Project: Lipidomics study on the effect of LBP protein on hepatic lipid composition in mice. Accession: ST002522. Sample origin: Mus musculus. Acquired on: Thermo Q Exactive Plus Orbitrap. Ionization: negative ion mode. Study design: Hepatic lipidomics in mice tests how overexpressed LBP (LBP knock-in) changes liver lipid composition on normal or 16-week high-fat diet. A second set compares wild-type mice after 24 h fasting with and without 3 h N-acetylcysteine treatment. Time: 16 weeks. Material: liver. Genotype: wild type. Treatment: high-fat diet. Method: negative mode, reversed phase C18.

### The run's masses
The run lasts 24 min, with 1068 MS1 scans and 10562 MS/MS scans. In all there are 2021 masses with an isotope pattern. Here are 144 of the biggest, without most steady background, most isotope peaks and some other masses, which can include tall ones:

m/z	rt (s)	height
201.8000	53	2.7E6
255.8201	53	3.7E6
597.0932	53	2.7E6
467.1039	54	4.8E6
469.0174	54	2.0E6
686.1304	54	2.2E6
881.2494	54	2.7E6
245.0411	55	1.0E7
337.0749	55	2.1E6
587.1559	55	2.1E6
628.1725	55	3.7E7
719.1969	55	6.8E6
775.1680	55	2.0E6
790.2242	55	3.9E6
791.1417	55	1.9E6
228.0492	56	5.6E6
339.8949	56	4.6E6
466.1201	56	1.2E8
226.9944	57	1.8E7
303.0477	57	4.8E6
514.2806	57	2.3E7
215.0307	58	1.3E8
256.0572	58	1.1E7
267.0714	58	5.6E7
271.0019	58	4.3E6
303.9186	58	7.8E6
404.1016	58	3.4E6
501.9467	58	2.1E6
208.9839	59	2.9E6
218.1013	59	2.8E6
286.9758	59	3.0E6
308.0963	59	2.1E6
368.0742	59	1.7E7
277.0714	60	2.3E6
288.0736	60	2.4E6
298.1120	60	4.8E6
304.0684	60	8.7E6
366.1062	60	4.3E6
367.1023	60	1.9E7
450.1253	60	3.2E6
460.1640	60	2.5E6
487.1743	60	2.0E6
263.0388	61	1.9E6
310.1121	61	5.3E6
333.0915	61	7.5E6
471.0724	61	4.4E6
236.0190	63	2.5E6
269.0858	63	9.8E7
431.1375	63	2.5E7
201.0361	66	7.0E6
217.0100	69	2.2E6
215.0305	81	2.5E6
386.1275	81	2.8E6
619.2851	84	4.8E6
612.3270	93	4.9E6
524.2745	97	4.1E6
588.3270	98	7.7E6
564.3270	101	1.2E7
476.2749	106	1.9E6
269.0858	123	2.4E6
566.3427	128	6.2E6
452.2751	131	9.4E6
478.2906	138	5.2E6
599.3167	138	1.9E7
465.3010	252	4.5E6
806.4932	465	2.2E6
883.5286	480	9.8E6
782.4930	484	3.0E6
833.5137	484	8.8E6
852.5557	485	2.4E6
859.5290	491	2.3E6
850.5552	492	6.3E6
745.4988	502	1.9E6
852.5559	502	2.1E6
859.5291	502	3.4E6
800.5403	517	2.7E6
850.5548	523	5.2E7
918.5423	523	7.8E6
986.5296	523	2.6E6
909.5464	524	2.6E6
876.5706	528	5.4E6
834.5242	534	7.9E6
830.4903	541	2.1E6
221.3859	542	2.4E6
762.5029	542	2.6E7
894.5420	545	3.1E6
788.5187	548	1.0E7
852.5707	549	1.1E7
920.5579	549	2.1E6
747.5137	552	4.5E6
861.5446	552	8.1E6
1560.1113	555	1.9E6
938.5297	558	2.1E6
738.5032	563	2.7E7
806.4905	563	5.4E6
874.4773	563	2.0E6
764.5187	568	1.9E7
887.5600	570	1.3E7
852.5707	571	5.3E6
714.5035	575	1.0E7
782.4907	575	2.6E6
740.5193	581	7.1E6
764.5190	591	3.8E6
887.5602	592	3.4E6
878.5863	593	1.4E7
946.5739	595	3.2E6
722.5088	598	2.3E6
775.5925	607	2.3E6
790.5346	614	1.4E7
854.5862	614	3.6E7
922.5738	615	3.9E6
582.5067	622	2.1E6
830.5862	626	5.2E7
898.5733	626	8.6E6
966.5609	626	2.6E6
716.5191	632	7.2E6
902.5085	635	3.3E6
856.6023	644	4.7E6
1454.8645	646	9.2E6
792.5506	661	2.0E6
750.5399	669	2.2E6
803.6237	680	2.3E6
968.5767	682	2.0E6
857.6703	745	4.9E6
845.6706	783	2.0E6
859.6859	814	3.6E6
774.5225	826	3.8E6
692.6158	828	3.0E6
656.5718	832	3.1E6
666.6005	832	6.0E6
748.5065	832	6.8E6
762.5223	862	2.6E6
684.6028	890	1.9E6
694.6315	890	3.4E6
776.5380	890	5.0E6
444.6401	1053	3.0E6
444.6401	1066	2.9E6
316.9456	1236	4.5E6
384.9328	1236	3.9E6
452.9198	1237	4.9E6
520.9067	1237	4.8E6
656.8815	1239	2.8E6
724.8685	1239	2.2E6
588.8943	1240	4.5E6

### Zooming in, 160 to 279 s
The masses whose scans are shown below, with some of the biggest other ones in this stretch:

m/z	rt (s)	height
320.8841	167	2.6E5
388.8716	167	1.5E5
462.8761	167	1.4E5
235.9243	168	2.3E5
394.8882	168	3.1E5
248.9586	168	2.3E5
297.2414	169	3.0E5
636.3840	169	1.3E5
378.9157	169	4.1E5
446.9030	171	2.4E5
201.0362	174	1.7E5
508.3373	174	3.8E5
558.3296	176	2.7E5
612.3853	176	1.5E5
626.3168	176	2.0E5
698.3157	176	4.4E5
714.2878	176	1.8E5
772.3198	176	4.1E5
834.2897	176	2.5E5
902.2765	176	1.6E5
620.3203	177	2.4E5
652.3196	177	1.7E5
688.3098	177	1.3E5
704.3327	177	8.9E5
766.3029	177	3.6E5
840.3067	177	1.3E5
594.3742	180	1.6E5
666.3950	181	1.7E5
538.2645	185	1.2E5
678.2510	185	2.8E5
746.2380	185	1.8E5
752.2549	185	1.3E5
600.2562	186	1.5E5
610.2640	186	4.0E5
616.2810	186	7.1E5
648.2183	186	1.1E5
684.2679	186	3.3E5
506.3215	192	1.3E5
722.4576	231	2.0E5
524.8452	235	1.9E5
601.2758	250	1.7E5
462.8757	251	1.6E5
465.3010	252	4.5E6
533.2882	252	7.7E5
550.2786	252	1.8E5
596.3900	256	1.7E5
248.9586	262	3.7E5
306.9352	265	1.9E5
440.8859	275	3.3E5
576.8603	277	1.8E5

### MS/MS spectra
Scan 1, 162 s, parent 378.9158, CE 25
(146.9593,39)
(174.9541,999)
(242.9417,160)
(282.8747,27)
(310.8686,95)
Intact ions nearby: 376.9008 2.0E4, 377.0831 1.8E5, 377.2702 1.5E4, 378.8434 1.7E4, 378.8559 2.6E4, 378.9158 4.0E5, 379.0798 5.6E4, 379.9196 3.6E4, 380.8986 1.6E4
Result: Likely inorganic or metal-containing ion.

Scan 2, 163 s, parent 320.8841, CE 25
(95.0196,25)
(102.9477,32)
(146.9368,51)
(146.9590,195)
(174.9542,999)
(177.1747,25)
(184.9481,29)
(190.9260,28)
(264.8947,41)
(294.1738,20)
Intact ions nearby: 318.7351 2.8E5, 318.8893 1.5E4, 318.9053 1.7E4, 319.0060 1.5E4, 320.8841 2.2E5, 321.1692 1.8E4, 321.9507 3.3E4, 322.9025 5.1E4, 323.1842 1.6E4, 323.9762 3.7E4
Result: Likely inorganic or metal-containing ion.

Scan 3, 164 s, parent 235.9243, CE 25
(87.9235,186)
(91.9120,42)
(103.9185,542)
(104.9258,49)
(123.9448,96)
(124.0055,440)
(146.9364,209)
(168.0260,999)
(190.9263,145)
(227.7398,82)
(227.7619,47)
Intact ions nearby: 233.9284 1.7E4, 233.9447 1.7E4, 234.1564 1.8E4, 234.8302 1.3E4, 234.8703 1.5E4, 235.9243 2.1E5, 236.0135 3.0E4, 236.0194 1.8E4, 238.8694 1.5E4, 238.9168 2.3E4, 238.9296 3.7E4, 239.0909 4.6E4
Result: Likely inorganic or metal-containing ion. A better scan would help confirm this.

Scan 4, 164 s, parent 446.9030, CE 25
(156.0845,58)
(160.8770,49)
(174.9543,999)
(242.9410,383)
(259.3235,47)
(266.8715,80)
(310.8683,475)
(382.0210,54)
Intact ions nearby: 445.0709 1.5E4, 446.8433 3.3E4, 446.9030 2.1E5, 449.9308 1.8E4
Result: Likely inorganic or metal-containing ion.

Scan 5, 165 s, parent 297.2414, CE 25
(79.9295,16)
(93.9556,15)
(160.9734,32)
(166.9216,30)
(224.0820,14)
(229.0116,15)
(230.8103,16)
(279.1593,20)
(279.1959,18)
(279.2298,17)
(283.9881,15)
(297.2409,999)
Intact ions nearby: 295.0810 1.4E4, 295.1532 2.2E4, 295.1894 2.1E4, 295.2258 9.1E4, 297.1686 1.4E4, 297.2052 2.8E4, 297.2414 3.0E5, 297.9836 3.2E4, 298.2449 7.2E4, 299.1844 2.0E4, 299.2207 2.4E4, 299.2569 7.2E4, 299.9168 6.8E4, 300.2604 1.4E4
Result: Tentative composition C18H33O3-.

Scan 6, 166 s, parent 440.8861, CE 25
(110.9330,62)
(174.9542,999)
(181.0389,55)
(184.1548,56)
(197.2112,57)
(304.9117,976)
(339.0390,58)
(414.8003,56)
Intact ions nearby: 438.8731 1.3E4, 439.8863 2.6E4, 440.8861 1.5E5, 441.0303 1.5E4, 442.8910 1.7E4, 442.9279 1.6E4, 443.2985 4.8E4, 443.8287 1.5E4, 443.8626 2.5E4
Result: Likely inorganic or metal-containing ion. A better scan would help confirm this.

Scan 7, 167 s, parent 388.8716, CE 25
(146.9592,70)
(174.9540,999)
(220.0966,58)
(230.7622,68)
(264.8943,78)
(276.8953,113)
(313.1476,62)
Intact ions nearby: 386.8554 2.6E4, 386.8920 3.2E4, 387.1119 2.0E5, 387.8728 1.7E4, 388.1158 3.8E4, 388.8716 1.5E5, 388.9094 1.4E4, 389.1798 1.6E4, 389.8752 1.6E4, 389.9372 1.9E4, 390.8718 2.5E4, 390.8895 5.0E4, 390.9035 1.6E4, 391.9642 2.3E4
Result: Likely inorganic or metal-containing ion.

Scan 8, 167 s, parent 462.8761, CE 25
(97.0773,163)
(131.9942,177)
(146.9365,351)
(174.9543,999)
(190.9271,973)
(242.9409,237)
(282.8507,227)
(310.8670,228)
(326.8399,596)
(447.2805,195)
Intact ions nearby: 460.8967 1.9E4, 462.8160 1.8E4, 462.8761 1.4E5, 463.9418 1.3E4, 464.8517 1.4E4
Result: Likely inorganic or metal-containing ion.

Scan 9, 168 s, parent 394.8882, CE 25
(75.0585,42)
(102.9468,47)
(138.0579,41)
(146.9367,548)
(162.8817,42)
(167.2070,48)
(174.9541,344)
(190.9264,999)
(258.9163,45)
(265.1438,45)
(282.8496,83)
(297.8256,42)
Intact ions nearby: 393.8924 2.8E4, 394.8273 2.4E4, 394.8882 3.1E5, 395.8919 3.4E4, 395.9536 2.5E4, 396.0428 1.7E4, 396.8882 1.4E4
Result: Likely inorganic or metal-containing ion.

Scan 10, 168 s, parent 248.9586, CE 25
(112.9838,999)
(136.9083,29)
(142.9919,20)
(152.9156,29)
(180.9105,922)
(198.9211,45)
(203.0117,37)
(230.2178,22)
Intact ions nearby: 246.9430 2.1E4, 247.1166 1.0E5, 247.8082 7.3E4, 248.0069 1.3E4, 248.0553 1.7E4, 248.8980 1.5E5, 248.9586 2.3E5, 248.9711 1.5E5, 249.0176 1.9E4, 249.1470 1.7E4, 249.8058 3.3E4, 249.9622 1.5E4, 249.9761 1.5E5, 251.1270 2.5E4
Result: Likely inorganic or metal-containing ion. The spectrum may be mixed.

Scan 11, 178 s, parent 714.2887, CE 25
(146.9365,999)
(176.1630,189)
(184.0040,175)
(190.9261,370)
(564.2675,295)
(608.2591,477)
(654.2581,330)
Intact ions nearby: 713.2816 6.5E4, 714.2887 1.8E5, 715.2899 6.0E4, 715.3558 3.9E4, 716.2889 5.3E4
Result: Level 4: C35H48BrF2N7O2 | [M-H]-.
Annotated peaks:
- m/z 654.2581 C34H43BrF2N5O- loss of CH4N2O

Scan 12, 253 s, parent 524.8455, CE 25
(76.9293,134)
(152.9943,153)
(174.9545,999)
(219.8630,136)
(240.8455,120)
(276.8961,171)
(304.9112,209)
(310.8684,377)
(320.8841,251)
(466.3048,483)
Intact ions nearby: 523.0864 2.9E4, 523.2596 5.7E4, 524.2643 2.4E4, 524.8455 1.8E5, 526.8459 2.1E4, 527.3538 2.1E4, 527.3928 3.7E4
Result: Likely inorganic or metal-containing ion.

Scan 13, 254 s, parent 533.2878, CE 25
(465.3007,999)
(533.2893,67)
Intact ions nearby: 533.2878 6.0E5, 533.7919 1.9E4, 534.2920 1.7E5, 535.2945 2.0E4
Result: Tentative composition C28H46NaO6S-. This ion alone may not settle the call.
Annotated peaks:
- m/z 465.3007 C27H45O4S- loss of CHNaO2
- m/z 533.2893 C28H46NaO6S- precursor

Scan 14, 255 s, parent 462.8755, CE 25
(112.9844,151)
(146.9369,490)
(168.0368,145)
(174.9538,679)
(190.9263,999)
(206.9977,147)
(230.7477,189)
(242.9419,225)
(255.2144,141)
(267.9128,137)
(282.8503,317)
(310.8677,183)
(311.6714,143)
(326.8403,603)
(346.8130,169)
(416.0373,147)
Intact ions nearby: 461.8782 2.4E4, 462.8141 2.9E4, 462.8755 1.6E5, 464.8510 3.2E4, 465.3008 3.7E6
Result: Likely inorganic or metal-containing ion.

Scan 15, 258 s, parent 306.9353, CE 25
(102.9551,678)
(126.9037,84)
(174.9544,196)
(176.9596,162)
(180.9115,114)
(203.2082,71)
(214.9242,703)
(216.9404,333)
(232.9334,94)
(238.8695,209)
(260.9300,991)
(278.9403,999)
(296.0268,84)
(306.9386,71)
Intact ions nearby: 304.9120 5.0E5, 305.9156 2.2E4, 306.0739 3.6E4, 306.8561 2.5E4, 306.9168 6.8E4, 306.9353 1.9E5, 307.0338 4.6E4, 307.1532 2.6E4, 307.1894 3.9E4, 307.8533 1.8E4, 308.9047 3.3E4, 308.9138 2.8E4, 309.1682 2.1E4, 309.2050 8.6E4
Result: Likely inorganic or metal-containing ion. The spectrum may be mixed.

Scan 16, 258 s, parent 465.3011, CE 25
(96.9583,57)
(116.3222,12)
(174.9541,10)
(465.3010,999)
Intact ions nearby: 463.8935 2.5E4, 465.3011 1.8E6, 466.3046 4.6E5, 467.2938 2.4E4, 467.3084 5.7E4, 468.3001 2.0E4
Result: The ion is C27H45O4S-. A better scan would help confirm this.

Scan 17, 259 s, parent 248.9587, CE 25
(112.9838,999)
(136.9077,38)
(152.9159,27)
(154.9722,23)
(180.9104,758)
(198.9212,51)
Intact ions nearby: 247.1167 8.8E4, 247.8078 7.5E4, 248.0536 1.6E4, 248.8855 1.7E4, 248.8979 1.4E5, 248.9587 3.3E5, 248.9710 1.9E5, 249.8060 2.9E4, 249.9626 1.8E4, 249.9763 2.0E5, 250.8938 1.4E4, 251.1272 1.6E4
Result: Likely inorganic or metal-containing ion. A better scan would help confirm this. The spectrum may be mixed.

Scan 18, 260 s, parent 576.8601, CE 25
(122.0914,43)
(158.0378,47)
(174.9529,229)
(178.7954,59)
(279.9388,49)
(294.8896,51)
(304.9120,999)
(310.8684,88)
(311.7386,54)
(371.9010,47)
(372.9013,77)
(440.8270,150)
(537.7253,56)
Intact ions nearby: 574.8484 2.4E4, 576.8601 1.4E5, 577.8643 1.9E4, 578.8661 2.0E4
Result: Likely inorganic or metal-containing ion.

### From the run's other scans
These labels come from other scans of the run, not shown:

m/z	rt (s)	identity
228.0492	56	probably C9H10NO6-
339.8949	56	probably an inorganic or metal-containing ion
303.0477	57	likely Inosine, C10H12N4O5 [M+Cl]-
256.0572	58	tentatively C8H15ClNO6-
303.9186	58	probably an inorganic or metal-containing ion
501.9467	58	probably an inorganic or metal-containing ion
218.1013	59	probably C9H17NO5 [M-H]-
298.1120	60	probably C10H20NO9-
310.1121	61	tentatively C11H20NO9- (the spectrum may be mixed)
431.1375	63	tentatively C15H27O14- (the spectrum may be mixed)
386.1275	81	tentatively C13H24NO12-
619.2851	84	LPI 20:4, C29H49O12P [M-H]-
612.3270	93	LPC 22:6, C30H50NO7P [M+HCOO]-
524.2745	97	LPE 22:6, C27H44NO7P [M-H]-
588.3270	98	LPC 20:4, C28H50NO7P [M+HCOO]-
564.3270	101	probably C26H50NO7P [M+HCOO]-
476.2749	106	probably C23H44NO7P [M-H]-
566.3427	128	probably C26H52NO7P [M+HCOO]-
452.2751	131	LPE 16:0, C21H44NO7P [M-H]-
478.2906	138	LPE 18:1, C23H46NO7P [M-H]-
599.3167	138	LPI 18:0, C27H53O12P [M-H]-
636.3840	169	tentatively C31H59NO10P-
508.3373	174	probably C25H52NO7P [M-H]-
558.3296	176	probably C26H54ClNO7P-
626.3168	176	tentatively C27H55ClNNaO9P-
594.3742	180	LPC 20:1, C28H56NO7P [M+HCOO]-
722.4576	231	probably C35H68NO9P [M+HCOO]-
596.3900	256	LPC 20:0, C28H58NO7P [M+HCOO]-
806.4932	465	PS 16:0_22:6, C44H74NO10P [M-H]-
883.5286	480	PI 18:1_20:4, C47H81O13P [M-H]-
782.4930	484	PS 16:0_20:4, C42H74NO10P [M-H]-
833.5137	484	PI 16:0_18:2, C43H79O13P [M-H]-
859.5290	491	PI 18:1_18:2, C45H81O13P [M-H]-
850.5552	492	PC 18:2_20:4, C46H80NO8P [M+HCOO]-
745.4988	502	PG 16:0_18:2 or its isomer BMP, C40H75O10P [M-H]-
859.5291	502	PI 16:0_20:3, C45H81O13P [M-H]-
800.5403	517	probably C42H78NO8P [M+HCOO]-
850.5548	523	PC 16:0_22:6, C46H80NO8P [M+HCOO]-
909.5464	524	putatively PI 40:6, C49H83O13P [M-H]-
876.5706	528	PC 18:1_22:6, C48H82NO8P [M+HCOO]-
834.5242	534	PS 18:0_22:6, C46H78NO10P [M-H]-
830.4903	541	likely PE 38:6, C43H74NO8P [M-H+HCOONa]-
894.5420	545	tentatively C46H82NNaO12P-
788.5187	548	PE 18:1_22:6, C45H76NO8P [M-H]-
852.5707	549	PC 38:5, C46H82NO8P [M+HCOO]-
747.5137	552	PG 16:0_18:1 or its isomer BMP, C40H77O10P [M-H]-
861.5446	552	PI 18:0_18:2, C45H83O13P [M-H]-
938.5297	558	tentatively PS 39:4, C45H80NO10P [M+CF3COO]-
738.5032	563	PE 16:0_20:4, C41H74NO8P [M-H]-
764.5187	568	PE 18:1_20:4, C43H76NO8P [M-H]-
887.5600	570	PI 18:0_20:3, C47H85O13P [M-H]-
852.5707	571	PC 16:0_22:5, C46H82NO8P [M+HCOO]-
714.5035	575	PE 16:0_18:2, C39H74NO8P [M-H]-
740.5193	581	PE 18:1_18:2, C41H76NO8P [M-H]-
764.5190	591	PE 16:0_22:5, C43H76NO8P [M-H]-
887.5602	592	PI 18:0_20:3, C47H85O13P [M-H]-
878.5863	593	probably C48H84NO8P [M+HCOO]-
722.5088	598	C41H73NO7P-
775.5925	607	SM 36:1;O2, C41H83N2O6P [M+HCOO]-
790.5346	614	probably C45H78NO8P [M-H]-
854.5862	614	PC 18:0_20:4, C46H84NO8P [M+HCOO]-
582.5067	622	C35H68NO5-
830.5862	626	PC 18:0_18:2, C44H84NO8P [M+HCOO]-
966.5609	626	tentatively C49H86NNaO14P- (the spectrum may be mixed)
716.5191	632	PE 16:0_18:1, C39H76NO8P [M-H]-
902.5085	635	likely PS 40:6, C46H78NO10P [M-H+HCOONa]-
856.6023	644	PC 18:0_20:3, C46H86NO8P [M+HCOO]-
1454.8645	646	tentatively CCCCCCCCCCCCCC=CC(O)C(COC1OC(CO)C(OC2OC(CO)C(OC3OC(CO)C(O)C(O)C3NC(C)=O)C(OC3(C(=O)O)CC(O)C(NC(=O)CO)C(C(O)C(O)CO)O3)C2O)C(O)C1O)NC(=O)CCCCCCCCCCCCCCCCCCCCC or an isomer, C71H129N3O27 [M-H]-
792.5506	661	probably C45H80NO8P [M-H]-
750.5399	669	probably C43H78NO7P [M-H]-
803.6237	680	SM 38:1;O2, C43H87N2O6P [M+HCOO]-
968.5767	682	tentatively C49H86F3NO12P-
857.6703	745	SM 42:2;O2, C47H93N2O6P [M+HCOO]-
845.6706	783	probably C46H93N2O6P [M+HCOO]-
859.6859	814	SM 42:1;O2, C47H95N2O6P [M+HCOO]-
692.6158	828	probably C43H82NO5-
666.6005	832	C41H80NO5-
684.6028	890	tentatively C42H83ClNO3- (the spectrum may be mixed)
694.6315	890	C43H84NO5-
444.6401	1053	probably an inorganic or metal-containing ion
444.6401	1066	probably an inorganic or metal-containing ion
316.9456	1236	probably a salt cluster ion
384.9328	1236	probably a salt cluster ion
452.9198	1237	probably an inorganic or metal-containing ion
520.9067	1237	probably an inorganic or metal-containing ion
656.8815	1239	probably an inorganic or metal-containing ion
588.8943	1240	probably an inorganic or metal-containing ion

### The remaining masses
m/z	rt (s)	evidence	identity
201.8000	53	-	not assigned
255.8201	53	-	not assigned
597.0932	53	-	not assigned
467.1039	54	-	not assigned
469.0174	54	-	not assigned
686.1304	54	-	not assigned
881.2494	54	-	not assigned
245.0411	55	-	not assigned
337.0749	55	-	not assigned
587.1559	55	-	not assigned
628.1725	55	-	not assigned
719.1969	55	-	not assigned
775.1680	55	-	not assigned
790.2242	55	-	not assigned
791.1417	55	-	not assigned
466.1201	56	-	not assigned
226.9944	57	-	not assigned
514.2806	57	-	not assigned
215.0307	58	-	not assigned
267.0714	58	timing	probably [M-H]- of the molecule that gives 303.0477 (likely Inosine)
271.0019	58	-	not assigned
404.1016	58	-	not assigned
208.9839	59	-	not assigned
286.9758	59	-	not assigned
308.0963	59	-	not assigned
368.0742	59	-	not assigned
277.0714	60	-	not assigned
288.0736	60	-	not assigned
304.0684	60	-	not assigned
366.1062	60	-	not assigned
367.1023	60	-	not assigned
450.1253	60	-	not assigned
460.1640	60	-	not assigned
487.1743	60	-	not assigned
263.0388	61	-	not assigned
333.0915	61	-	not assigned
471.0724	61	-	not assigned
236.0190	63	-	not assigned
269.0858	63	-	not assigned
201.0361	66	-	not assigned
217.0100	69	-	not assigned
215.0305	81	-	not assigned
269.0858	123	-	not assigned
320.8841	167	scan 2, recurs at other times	probably an inorganic or metal-containing ion (perhaps background, or a peak's tail)
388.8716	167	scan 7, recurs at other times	probably an inorganic or metal-containing ion (perhaps background, or a peak's tail)
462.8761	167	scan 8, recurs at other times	probably an inorganic or metal-containing ion (perhaps background, or a peak's tail)
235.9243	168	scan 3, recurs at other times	probably an inorganic or metal-containing ion (perhaps background, or a peak's tail)
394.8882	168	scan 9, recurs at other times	probably an inorganic or metal-containing ion (perhaps background, or a peak's tail)
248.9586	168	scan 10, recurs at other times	probably an inorganic or metal-containing ion (perhaps background, or a peak's tail)
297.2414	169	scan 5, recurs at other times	tentatively C18H33O3- (perhaps background, or a peak's tail)
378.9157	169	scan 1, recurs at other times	probably an inorganic or metal-containing ion (perhaps background, or a peak's tail)
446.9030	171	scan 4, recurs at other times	probably an inorganic or metal-containing ion (perhaps background, or a peak's tail)
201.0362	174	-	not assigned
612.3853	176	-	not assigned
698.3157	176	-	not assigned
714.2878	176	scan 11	probably C35H48BrF2N7O2 [M-H]-
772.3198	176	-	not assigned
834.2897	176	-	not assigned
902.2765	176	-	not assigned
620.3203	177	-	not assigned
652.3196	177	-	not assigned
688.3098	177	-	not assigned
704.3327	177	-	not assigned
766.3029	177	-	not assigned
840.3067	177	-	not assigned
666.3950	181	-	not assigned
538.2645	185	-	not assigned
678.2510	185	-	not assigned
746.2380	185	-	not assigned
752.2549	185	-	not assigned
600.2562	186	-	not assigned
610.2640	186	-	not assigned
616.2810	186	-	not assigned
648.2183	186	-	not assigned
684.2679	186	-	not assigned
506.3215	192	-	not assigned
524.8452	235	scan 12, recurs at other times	probably an inorganic or metal-containing ion (perhaps background, or a peak's tail)
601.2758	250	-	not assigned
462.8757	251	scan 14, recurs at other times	probably an inorganic or metal-containing ion (perhaps background, or a peak's tail)
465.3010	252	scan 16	probably C27H45O4S-
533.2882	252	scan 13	tentatively C28H46NaO6S-
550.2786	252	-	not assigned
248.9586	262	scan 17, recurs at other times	probably an inorganic or metal-containing ion (perhaps background, or a peak's tail)
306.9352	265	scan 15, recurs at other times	probably an inorganic or metal-containing ion (perhaps background, or a peak's tail)
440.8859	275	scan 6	probably an inorganic or metal-containing ion
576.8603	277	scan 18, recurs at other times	probably an inorganic or metal-containing ion (perhaps background, or a peak's tail)
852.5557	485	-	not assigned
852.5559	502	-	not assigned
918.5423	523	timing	probably [M+HCOO+HCOONa]- of the molecule that gives 850.5548 (PC 16:0_22:6)
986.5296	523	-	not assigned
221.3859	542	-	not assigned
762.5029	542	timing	probably [M-H]- of the molecule that gives 830.4903 (likely PE 38:6)
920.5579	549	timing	probably [M+HCOO+HCOONa]- of the molecule that gives 852.5707 (PC 38:5)
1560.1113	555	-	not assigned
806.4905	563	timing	probably [M-H+HCOONa]- of the molecule that gives 738.5032 (PE 16:0_20:4)
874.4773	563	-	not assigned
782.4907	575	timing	probably [M-H+HCOONa]- of the molecule that gives 714.5035 (PE 16:0_18:2)
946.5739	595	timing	probably [M+HCOO+HCOONa]- of the molecule that gives 878.5863 (C48H84NO8P)
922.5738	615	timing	probably [M+HCOO+HCOONa]- of the molecule that gives 854.5862 (PC 18:0_20:4)
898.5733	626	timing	probably [M+HCOO+HCOONa]- of the molecule that gives 830.5862 (PC 18:0_18:2)
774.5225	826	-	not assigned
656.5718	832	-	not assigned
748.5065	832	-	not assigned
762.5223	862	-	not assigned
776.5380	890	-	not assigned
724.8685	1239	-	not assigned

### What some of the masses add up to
- At 57 s, 2 masses probably come from one molecule, likely Inosine (C10H12N4O5): 303.0477 [M+Cl]- and 267.0714 [M-H]-.
- At 523 s, 2 masses probably come from one molecule, PC 16:0_22:6 (C46H80NO8P): 850.5548 [M+HCOO]- and 918.5423 [M+HCOO+HCOONa]-.
- At 541 s, 2 masses probably come from one molecule, likely PE 38:6 (C43H74NO8P): 830.4903 [M-H+HCOONa]- and 762.5029 [M-H]-.
- At 549 s, 2 masses probably come from one molecule, PC 38:5 (C46H82NO8P): 852.5707 [M+HCOO]- and 920.5579 [M+HCOO+HCOONa]-.
- At 563 s, 2 masses probably come from one molecule, PE 16:0_20:4 (C41H74NO8P): 738.5032 [M-H]- and 806.4905 [M-H+HCOONa]-.
- At 575 s, 2 masses probably come from one molecule, PE 16:0_18:2 (C39H74NO8P): 714.5035 [M-H]- and 782.4907 [M-H+HCOONa]-.
- At 593 s, 2 masses probably come from one molecule, C48H84NO8P: 878.5863 [M+HCOO]- and 946.5739 [M+HCOO+HCOONa]-.
- At 614 s, 2 masses probably come from one molecule, PC 18:0_20:4 (C46H84NO8P): 854.5862 [M+HCOO]- and 922.5738 [M+HCOO+HCOONa]-.
- At 626 s, 2 masses probably come from one molecule, PC 18:0_18:2 (C44H84NO8P): 830.5862 [M+HCOO]- and 898.5733 [M+HCOO+HCOONa]-.